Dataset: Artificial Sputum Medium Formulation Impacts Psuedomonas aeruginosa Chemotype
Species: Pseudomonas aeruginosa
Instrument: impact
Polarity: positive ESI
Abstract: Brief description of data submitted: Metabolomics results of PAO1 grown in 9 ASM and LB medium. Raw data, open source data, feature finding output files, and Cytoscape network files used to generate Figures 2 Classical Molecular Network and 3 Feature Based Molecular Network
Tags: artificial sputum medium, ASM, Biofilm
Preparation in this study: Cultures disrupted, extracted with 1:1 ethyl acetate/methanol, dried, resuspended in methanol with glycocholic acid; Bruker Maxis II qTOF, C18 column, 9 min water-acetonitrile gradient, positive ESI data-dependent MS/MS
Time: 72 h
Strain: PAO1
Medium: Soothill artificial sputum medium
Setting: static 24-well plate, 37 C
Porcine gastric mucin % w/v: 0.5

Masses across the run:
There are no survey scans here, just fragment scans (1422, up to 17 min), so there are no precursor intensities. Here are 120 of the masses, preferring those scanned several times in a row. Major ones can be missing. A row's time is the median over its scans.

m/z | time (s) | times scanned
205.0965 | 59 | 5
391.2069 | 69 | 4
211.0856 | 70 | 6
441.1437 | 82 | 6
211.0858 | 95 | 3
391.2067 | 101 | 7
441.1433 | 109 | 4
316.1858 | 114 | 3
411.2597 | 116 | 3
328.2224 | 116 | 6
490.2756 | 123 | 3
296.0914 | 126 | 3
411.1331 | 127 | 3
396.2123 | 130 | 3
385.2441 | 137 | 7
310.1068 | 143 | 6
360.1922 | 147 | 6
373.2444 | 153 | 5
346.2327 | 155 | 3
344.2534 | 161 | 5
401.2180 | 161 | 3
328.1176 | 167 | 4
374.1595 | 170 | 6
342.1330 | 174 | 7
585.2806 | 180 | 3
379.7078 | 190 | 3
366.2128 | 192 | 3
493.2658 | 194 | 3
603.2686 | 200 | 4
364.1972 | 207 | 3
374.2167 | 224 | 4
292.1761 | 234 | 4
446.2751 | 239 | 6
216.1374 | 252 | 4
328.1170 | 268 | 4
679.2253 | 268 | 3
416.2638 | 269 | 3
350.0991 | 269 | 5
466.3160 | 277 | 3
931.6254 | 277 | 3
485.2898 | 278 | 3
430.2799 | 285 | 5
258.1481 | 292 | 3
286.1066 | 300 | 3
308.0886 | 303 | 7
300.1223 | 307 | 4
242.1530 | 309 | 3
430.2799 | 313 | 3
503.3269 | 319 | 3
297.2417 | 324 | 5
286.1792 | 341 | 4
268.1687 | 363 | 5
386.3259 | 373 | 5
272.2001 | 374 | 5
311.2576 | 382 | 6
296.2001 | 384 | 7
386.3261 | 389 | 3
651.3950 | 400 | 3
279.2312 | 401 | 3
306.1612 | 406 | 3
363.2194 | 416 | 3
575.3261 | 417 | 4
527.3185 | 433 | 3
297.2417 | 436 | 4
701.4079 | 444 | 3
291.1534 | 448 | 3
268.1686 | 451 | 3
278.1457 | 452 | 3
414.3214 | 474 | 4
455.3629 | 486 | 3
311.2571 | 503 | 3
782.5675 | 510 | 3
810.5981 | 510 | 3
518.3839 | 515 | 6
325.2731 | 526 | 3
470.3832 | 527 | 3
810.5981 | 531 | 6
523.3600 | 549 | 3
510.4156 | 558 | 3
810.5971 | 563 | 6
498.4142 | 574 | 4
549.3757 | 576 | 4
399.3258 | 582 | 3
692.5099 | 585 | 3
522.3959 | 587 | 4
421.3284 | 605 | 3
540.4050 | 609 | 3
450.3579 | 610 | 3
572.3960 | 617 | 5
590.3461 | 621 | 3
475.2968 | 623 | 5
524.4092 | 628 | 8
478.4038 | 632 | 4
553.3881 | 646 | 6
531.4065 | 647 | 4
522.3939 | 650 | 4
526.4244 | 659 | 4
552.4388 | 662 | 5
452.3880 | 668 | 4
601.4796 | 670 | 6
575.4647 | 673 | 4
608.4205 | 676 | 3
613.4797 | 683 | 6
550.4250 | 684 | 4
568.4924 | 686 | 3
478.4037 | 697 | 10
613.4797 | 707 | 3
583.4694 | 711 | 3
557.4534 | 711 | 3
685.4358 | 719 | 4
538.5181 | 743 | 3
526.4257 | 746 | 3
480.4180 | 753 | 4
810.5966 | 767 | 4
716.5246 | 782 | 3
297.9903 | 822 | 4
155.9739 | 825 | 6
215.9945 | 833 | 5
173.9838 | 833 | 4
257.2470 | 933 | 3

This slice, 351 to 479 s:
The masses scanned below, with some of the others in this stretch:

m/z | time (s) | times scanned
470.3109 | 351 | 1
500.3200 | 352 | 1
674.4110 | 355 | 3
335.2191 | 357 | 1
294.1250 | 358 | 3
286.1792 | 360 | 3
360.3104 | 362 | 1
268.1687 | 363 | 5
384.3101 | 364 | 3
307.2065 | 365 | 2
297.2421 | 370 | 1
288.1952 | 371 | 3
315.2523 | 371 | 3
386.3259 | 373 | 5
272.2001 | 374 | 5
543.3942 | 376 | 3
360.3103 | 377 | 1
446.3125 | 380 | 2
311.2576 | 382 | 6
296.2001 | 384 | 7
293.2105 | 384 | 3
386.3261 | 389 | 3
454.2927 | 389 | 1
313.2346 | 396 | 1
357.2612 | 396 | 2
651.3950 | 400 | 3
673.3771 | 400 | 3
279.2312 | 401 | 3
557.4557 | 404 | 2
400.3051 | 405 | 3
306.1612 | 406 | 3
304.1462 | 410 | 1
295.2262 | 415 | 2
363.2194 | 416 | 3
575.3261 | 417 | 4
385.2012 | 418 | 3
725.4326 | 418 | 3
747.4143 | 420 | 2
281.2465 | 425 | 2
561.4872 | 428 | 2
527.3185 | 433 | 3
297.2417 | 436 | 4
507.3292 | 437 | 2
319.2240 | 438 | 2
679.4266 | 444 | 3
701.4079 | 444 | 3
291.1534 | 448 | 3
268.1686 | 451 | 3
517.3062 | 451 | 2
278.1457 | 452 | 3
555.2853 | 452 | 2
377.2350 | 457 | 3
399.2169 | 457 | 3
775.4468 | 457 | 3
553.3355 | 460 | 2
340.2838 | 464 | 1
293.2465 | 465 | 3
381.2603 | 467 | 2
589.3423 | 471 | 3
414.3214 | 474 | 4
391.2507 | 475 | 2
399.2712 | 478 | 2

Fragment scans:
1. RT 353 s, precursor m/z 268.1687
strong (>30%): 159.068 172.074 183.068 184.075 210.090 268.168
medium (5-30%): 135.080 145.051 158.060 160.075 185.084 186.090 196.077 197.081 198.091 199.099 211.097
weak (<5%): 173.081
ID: Level 4: C18H21NO | [M+H]+.
Assigned peaks: 268.168 = C18H22NO+ (precursor); 210.090 = C14H12NO+; 198.091 = C13H12NO+; 185.084 = C12H11NO+•; 184.075 = C12H10NO+; 183.068 = C12H9NO+•; 172.074 = C11H10NO+; 160.075 = C10H10NO+; 159.068 = C10H9NO+•; 158.060 = C10H8NO+; 135.080 = C9H11O+

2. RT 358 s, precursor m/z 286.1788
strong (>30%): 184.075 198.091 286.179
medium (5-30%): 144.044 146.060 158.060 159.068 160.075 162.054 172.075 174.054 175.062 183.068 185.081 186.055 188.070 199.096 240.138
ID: C18H23NO2, [M+H]+, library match (level 2). SMILES CCCCCC=CCc1c(C)c(O)c2ccccc2[n+]1[O-].
Assigned peaks: 286.179 = C18H24NO2+ (precursor); 240.138 = C16H18NO+; 198.091 = C13H12NO+; 188.070 = C11H10NO2+; 186.055 = C11H8NO2+; 184.075 = C12H10NO+; 183.068 = C12H9NO+•; 175.062 = C10H9NO2+•; 174.054 = C10H8NO2+; 172.075 = C11H10NO+; 162.054 = C9H8NO2+; 160.075 = C10H10NO+; 159.068 = C10H9NO+•; 158.060 = C10H8NO+; 146.060 = C9H8NO+; 144.044 = C9H6NO+

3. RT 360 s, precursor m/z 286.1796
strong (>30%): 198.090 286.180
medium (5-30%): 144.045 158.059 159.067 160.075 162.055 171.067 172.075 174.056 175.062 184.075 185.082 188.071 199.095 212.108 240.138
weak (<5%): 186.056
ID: [M+H]+ of C18H23NO2; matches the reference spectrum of CCCCCC=CCc1c(C)c(O)c2ccccc2[n+]1[O-].
Assigned peaks: 286.180 = C18H24NO2+ (precursor); 240.138 = C16H18NO+; 198.090 = C13H12NO+; 188.071 = C11H10NO2+; 186.056 = C11H8NO2+; 185.082 = C12H11NO+•; 184.075 = C12H10NO+; 175.062 = C10H9NO2+•; 172.075 = C11H10NO+; 171.067 = C11H9NO+•; 162.055 = C9H8NO2+; 160.075 = C10H10NO+; 159.067 = C10H9NO+•; 158.059 = C10H8NO+

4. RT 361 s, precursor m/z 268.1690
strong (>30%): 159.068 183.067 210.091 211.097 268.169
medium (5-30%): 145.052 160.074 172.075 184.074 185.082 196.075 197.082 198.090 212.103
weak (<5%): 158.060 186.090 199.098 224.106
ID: Appears at about the same time as scan 2, and together they fit one molecule, C18H23NO2, as [M+H]+ there and [M+H-H2O]+ here. The ion is then C18H22NO+.
Assigned peaks: 268.169 = C18H22NO+ (precursor); 224.106 = C15H14NO+; 211.097 = C14H13NO+•; 210.091 = C14H12NO+; 198.090 = C13H12NO+; 196.075 = C13H10NO+; 186.090 = C12H12NO+; 183.067 = C12H9NO+•; 172.075 = C11H10NO+; 159.068 = C10H9NO+•; 158.060 = C10H8NO+; 145.052 = C9H7NO+•

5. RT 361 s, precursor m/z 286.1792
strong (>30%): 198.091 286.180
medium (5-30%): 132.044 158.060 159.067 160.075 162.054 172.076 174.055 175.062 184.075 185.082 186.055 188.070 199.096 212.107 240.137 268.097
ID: Level 2: C18H23NO2 | [M+H]+ | CCCCCC=CCc1c(C)c(O)c2ccccc2[n+]1[O-] Regioisomers cannot be ruled out by MS2.
Assigned peaks: 286.180 = C18H24NO2+ (precursor); 240.137 = C16H18NO+; 212.107 = C14H14NO+; 198.091 = C13H12NO+; 188.070 = C11H10NO2+; 186.055 = C11H8NO2+; 185.082 = C12H11NO+•; 184.075 = C12H10NO+; 175.062 = C10H9NO2+•; 174.055 = C10H8NO2+; 162.054 = C9H8NO2+; 160.075 = C10H10NO+; 159.067 = C10H9NO+•; 158.060 = C10H8NO+; 132.044 = C8H6NO+

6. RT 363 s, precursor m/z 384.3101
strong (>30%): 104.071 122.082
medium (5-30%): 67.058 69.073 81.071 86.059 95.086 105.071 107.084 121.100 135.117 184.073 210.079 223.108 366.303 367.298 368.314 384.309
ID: The ion is C22H42NO4+.
Assigned peaks: 384.309 = C22H42NO4+ (precursor); 135.117 = C10H15+; 121.100 = C9H13+; 107.084 = C8H11+; 104.071 = C4H10NO2+; 95.086 = C7H11+; 86.059 = C4H8NO+; 81.071 = C6H9+

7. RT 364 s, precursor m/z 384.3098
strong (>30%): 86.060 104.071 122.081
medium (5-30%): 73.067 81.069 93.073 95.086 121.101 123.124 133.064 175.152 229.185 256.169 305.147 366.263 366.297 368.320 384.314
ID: The ion is C22H42NO4+.
Assigned peaks: 384.314 = C22H42NO4+ (precursor); 133.064 = C9H9O+; 122.081 = C4H12NO3+; 121.101 = C9H13+; 104.071 = C4H10NO2+; 95.086 = C7H11+; 86.060 = C4H8NO+; 81.069 = C6H9+

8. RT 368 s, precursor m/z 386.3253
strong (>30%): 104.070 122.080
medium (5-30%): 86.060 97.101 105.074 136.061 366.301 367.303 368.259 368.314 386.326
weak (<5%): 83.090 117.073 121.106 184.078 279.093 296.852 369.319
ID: The ion is C22H44NO4+. Likely class: Fatty Acyls.
Assigned peaks: 386.326 = C22H44NO4+ (precursor); 368.314 = C22H42NO3+; 136.061 = C4H10NO4+; 122.080 = C4H12NO3+; 104.070 = C4H10NO2+; 97.101 = C7H13+; 86.060 = C4H8NO+

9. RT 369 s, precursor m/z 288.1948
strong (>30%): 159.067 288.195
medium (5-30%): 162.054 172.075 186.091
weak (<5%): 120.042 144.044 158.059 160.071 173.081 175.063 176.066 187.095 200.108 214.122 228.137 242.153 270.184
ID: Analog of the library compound (CCCCCCCCCc1c(C)c(O)c2ccccc2[n+]1[O-]); mass difference -14.0157, -CH2. Likely C18H25NO2, observed as [M+H]+. Reads as one CH2 fewer (demethylated form or lower homolog). The scaffold is a hypothesis.
Assigned peaks: 288.195 = C18H26NO2+ (precursor); 270.184 = C18H24NO+; 242.153 = C16H20NO+; 228.137 = C15H18NO+; 214.122 = C14H16NO+; 186.091 = C12H12NO+; 172.075 = C11H10NO+; 162.054 = C9H8NO2+; 159.067 = C10H9NO+•; 158.059 = C10H8NO+; 144.044 = C9H6NO+

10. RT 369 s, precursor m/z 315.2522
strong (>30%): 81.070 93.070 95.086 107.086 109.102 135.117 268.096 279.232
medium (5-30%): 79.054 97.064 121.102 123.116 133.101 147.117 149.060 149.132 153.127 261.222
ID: C18H35O4+; most likely C18H34O4 as [M+H]+. No structure assigned.
Assigned peaks: 279.232 = C18H31O2+; 261.222 = C18H29O+; 153.127 = C10H17O+; 149.132 = C11H17+; 147.117 = C11H15+; 135.117 = C10H15+; 133.101 = C10H13+; 123.116 = C9H15+; 121.102 = C9H13+; 109.102 = C8H13+; 107.086 = C8H11+; 97.064 = C6H9O+; 95.086 = C7H11+; 93.070 = C7H9+; 81.070 = C6H9+; 79.054 = C6H7+

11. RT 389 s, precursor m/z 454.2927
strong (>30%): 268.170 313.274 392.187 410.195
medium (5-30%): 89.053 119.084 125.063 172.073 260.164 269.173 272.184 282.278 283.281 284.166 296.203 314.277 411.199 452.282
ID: Level 3: LPE 16:0 | C21H44NO7P | [M+H]+. The spectrum gives chain length, not branching or attachment site.
Assigned peaks: 313.274 = C19H37O3+; 282.278 = C18H36NO+; 272.184 = C14H26NO4+; 172.073 = C4H15NO4P+; 119.084 = C9H11+

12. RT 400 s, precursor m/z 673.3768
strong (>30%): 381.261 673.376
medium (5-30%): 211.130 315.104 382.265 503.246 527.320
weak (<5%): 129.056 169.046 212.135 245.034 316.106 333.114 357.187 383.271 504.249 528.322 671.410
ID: [M+Na]+ of C32H58O13; a weak lead is Rha-Rha-C10-C10, CCCCCCCC(CC(=O)O)OC(=O)CC(CCCCCCC)OC1OC(C)C(O)C(O)C1OC1OC(C)C(O)C(O)C1O or something close to it.
Assigned peaks: 673.376 = C32H58NaO13+ (precursor); 357.187 = C16H30NaO7+; 333.114 = C12H22NaO9+; 315.104 = C12H20NaO8+; 211.130 = C10H20NaO3+; 169.046 = C6H10NaO4+

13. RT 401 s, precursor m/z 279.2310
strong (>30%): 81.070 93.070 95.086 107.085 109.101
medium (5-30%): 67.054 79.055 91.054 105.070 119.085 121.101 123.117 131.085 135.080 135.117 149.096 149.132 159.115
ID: The ion is C18H31O2+.
Assigned peaks: 149.132 = C11H17+; 149.096 = C10H13O+; 135.117 = C10H15+; 135.080 = C9H11O+; 131.085 = C10H11+; 123.117 = C9H15+; 121.101 = C9H13+; 119.085 = C9H11+; 109.101 = C8H13+; 107.085 = C8H11+; 105.070 = C8H9+; 95.086 = C7H11+; 93.070 = C7H9+; 91.054 = C7H7+; 81.070 = C6H9+; 79.055 = C6H7+; 67.054 = C5H7+

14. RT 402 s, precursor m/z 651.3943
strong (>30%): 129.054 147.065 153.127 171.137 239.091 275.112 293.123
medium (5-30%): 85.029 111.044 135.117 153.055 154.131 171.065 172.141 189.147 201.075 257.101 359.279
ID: Comes out with scan 12, and the two masses fit one molecule, C32H58O13, as [M+Na]+ there and [M+H]+ here. So this ion is probably C32H59O13+.
Ranked candidates for C32H58O13 [M+H]+: Rha-Rha-C10-C10, CCCCCCCC(CC(=O)O)OC(=O)CC(CCCCCCC)OC1OC(C)C(O)C(O)C1OC1OC(C)C(O)C(O)C1O: 0.49; CCCCCCCC(CC(=O)O)OC(=O)CC(CCCCCCC)OC1OC(C)C(O)C(OC2OC(C)C(O)C(O)C2O)C1O: 0.08; none of these: 0.43
Assigned peaks: 359.279 = C20H39O5+; 293.123 = C12H21O8+; 275.112 = C12H19O7+; 257.101 = C12H17O6+; 239.091 = C12H15O5+; 201.075 = C9H13O5+; 189.147 = C10H21O3+; 171.137 = C10H19O2+; 171.065 = C8H11O4+; 153.127 = C10H17O+; 153.055 = C8H9O3+; 147.065 = C6H11O4+; 135.117 = C10H15+; 129.054 = C6H9O3+; 111.044 = C6H7O2+; 85.029 = C4H5O2+

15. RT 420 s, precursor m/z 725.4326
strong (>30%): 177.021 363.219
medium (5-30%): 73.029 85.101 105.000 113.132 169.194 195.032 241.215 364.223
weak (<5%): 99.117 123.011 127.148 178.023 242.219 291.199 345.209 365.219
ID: The ion is C36H69O10S2+.
Assigned peaks: 363.219 = C18H35O5S+; 241.215 = C15H29O2+; 195.032 = C6H11O5S+; 177.021 = C6H9O4S+; 169.194 = C12H25+; 113.132 = C8H17+; 105.000 = C3H5O2S+; 99.117 = C7H15+; 85.101 = C6H13+; 73.029 = C3H5O2+

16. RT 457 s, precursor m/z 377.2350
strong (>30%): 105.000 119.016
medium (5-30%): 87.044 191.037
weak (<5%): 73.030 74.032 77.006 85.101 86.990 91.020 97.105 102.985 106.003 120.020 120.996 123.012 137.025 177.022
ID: C19H37O5S+; most likely C19H36O5S as [M+H]+. No structure assigned.
Assigned peaks: 191.037 = C7H11O4S+; 119.016 = C4H7O2S+; 105.000 = C3H5O2S+; 87.044 = C4H7O2+; 85.101 = C6H13+

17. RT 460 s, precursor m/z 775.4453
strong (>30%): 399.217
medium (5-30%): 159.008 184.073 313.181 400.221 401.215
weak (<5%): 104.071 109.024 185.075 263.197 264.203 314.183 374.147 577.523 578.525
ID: Comes out with scan 16, and together they fit one molecule, C19H36O5S, as [M+H]+ there and [2M+Na]+ here. So this ion is probably C38H72NaO10S2+.

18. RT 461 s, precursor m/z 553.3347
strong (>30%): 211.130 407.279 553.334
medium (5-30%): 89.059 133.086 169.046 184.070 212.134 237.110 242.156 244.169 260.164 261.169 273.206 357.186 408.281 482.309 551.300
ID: C28H50NaO9+; most likely C28H50O9 as [M+Na]+. No structure assigned. This scan alone may not settle the call.
Ranked candidates for C28H50O9 [M+Na]+: CCCCCCC=CCC(CC(=O)OC(CCCCCCC)CC(=O)O)OC1OC(C)C(O)C(O)C1O: 0.11; CCCCCCCC=CC(CC(=O)O)OC(=O)CC(CCCCCCC)OC1OC(C)C(O)C(O)C1O (in silico): 0.10; none of these: 0.79
Assigned peaks: 553.334 = C28H50NaO9+ (precursor); 407.279 = C24H39O5+; 357.186 = C16H30NaO7+; 273.206 = C15H29O4+; 211.130 = C10H20NaO3+; 169.046 = C6H10NaO4+; 133.086 = C6H13O3+; 89.059 = C4H9O2+

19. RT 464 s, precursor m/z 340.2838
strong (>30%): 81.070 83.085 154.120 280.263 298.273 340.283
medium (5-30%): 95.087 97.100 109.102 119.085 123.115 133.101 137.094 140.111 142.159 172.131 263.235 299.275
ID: Losses from the precursor: C2H2O to 298.273, C2H4O2 to 280.263. Formula candidates: C20H38NO3+ 0.69. The first would be C20H37NO3 as [M+H]+. If C20H38NO3+: assigned ions: 298.273 C18H36NO2+, 280.263 C18H34NO+, 263.235 C18H31O+, 142.159 C9H20N+, 133.101 C10H13+, 119.085 C9H11+, 83.085 C6H11+, 81.070 C6H9+. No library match.

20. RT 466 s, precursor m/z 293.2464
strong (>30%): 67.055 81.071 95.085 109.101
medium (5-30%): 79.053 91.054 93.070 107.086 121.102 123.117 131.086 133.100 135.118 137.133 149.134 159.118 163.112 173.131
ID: Tentatively the lipid FA 18:3 methyl ester (C19H32O2, [M+H]+).
Assigned peaks: 163.112 = C11H15O+; 133.100 = C10H13+; 131.086 = C10H11+; 123.117 = C9H15+; 109.101 = C8H13+; 107.086 = C8H11+; 95.085 = C7H11+; 93.070 = C7H9+; 91.054 = C7H7+; 79.053 = C6H7+; 67.055 = C5H7+

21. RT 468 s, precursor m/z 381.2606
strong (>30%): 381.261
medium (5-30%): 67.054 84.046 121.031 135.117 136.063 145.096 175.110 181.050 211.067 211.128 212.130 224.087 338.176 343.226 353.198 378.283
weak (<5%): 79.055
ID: Best ion formula, uncertain: C20H38NaO5+. This scan alone may not settle the call.

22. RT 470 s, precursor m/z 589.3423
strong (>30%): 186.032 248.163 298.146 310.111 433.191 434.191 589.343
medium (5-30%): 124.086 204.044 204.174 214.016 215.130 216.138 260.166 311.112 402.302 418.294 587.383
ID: C31H49N4O5S+; most likely C31H48N4O5S as [M+H]+. No structure assigned.
Assigned peaks: 589.343 = C31H49N4O5S+ (precursor); 418.294 = C25H40NO4+; 402.302 = C22H44NO3S+; 310.111 = C15H20NO4S+; 298.146 = C15H24NO3S+; 248.163 = C15H22NO2+; 216.138 = C14H18NO+; 214.016 = C8H8NO4S+; 204.174 = C14H22N+; 186.032 = C6H8N3O2S+; 124.086 = C6H10N3+

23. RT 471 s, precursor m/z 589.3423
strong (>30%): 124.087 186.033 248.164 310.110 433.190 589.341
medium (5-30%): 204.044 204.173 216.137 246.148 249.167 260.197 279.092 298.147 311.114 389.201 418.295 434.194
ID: C31H49N4O5S+; most likely C31H48N4O5S as [M+H]+. No structure assigned.
Assigned peaks: 589.341 = C31H49N4O5S+ (precursor); 433.190 = C21H29N4O4S+; 389.201 = C20H29N4O2S+; 310.110 = C15H20NO4S+; 298.147 = C15H24NO3S+; 260.197 = C12H26N3O3+; 248.164 = C15H22NO2+; 246.148 = C15H20NO2+; 124.087 = C6H10N3+

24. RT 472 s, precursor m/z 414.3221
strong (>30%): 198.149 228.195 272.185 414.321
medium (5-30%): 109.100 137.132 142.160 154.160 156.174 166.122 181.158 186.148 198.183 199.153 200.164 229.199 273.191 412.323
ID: Low-mass fragments fit 156.174 C10H22N+, 137.132 C10H17+, 109.100 C8H13+. Formula candidates: C23H44NO5+ 0.38. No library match.

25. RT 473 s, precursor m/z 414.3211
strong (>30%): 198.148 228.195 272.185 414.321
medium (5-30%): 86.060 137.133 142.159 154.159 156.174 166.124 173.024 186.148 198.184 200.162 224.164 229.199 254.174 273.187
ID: Formula candidates: C23H44NO5+ 0.56. The first would be C23H43NO5 as [M+H]+. If C23H44NO5+: assigned product ions: 272.185 C14H26NO4+, 254.174 C14H24NO3+, 228.195 C13H26NO2+, 224.164 C13H22NO2+, 198.184 C12H24NO+, 198.148 C11H20NO2+, 186.148 C10H20NO2+, 156.174 C10H22N+, 154.159 C10H20N+, 142.159 C9H20N+, 137.133 C10H17+, 86.060 C4H8NO+. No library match.

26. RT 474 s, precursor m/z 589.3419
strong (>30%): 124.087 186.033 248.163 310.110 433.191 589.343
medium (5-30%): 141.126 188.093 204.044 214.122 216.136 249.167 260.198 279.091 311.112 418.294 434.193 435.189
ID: C31H49N4O5S+; most likely C31H48N4O5S as [M+H]+. No structure assigned.
Assigned peaks: 589.343 = C31H49N4O5S+ (precursor); 418.294 = C25H40NO4+; 310.110 = C15H20NO4S+; 248.163 = C15H22NO2+; 214.122 = C14H16NO+; 188.093 = C11H12N2O+•; 141.126 = C9H17O+; 124.087 = C6H10N3+

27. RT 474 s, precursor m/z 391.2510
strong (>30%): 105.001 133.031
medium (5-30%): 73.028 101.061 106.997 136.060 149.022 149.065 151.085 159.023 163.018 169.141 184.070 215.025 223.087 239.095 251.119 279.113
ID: Low-mass fragments fit 73.028 C3H5O2+. Formula: undetermined. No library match.

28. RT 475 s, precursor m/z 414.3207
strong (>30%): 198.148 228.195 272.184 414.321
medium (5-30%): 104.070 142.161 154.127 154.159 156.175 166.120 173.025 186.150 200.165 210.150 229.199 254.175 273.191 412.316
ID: Formula candidates: C23H44NO5+ 0.56. The first would be C23H43NO5 as [M+H]+. If C23H44NO5+: fragment formulas: 272.184 C14H26NO4+, 254.175 C14H24NO3+, 228.195 C13H26NO2+, 210.150 C12H20NO2+, 198.148 C11H20NO2+, 156.175 C10H22N+, 154.159 C10H20N+, 104.070 C4H10NO2+. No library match.

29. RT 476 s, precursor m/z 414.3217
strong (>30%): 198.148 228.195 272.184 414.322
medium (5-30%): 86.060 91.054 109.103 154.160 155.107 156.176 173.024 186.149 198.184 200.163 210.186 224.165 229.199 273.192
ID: Low-mass fragments fit 155.107 C9H15O2+, 91.054 C7H7+, 86.060 C4H8NO+. Formula candidates: C23H44NO5+ 0.43. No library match.

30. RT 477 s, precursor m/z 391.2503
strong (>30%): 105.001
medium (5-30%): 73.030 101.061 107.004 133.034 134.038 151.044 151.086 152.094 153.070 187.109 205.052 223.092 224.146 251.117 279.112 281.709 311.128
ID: Best ion formula, uncertain: C20H39O5S+.
Ranked candidates for C20H38O5S [M+H]+: CCCCCCCCCCCCOC(=O)CCSCCC(=O)OCCO: 0.34; none of these: 0.66
Assigned peaks: 205.052 = C8H13O4S+; 105.001 = C3H5O2S+

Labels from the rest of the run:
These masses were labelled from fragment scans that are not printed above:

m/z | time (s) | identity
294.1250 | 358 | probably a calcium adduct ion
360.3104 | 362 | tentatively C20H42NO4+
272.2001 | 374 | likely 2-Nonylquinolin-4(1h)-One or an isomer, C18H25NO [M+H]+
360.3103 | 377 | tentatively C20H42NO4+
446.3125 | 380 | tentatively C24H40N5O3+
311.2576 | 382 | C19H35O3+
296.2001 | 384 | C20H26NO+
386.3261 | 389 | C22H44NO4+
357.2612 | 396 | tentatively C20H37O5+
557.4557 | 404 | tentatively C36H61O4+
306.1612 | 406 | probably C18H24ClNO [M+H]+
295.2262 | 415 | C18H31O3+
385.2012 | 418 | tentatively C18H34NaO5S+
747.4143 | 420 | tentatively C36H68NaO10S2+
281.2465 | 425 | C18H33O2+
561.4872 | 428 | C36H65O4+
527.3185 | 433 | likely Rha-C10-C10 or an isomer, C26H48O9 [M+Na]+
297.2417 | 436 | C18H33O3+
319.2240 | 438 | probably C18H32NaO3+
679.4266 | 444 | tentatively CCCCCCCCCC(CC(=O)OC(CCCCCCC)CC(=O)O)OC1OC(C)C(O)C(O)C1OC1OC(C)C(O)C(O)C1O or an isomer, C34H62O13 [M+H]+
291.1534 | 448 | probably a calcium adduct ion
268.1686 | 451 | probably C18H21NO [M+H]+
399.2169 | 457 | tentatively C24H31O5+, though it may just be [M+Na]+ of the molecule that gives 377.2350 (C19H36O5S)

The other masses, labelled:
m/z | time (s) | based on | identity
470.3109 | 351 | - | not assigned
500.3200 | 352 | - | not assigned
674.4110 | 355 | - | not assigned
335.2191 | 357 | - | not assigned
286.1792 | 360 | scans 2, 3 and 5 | putatively CCCCCC=CCc1c(C)c(O)c2ccccc2[n+]1[O-], C18H23NO2 [M+H]+
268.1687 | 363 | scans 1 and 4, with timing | probably [M+H-H2O]+ of the molecule that gives 286.1792 (putatively CCCCCC=CCc1c(C)c(O)c2ccccc2[n+]1[O-])
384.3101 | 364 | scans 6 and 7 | C22H42NO4+
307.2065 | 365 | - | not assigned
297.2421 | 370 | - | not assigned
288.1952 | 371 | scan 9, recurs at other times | probably C18H25NO2 [M+H]+ (perhaps background, or a peak's tail)
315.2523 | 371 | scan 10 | probably C18H34O4 [M+H]+
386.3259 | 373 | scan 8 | C22H44NO4+
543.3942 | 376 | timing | probably [2M+H]+ of the molecule that gives 272.2001 (likely 2-Nonylquinolin-4(1h)-One or an isomer)
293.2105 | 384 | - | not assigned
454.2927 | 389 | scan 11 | LPE 16:0, C21H44NO7P [M+H]+
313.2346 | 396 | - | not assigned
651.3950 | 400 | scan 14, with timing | probably [M+H]+ of the molecule that gives 673.3771 (tentatively Rha-Rha-C10-C10 or an isomer)
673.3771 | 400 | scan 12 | tentatively Rha-Rha-C10-C10 or an isomer, C32H58O13 [M+Na]+
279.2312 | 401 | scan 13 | C18H31O2+
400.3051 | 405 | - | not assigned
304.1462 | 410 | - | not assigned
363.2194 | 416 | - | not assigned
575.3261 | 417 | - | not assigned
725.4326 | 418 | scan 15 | C36H69O10S2+
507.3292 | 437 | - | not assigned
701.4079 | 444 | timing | probably [M+Na]+ of the molecule that gives 679.4266 (C34H62O13)
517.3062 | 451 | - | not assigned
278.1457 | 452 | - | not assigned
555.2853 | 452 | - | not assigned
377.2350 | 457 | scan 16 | probably C19H36O5S [M+H]+
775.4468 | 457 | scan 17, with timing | probably [2M+Na]+ of the molecule that gives 377.2350 (C19H36O5S)
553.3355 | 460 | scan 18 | probably C28H50O9 [M+Na]+
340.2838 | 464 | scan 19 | not assigned
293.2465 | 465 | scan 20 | tentatively FA 18:3 methyl ester, C19H32O2 [M+H]+
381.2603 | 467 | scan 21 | tentatively C20H38NaO5+
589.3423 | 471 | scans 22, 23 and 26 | probably C31H48N4O5S [M+H]+
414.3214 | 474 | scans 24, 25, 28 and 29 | not assigned
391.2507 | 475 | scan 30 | tentatively C20H39O5S+
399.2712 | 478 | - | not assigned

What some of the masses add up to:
- At 360 s, 2 masses probably come from one molecule, putatively CCCCCC=CCc1c(C)c(O)c2ccccc2[n+]1[O-] (C18H23NO2): 286.1792 [M+H]+ and 268.1687 [M+H-H2O]+.
- At 374 s, 2 masses probably come from one molecule, likely 2-Nonylquinolin-4(1h)-One or an isomer (C18H25NO): 272.2001 [M+H]+ and 543.3942 [2M+H]+.
- At 400 s, 2 masses probably come from one molecule, tentatively Rha-Rha-C10-C10 or an isomer (C32H58O13): 673.3771 [M+Na]+ and 651.3950 [M+H]+.
- At 444 s, 2 masses probably come from one molecule, tentatively CCCCCCCCCC(CC(=O)OC(CCCCCCC)CC(=O)O)OC1OC(C)C(O)C(O)C1OC1OC(C)C(O)C(O)C1O or an isomer (C34H62O13): 679.4266 [M+H]+ and 701.4079 [M+Na]+.
- At 457 s, 2 masses probably come from one molecule, C19H36O5S: 377.2350 [M+H]+ and 775.4468 [2M+Na]+.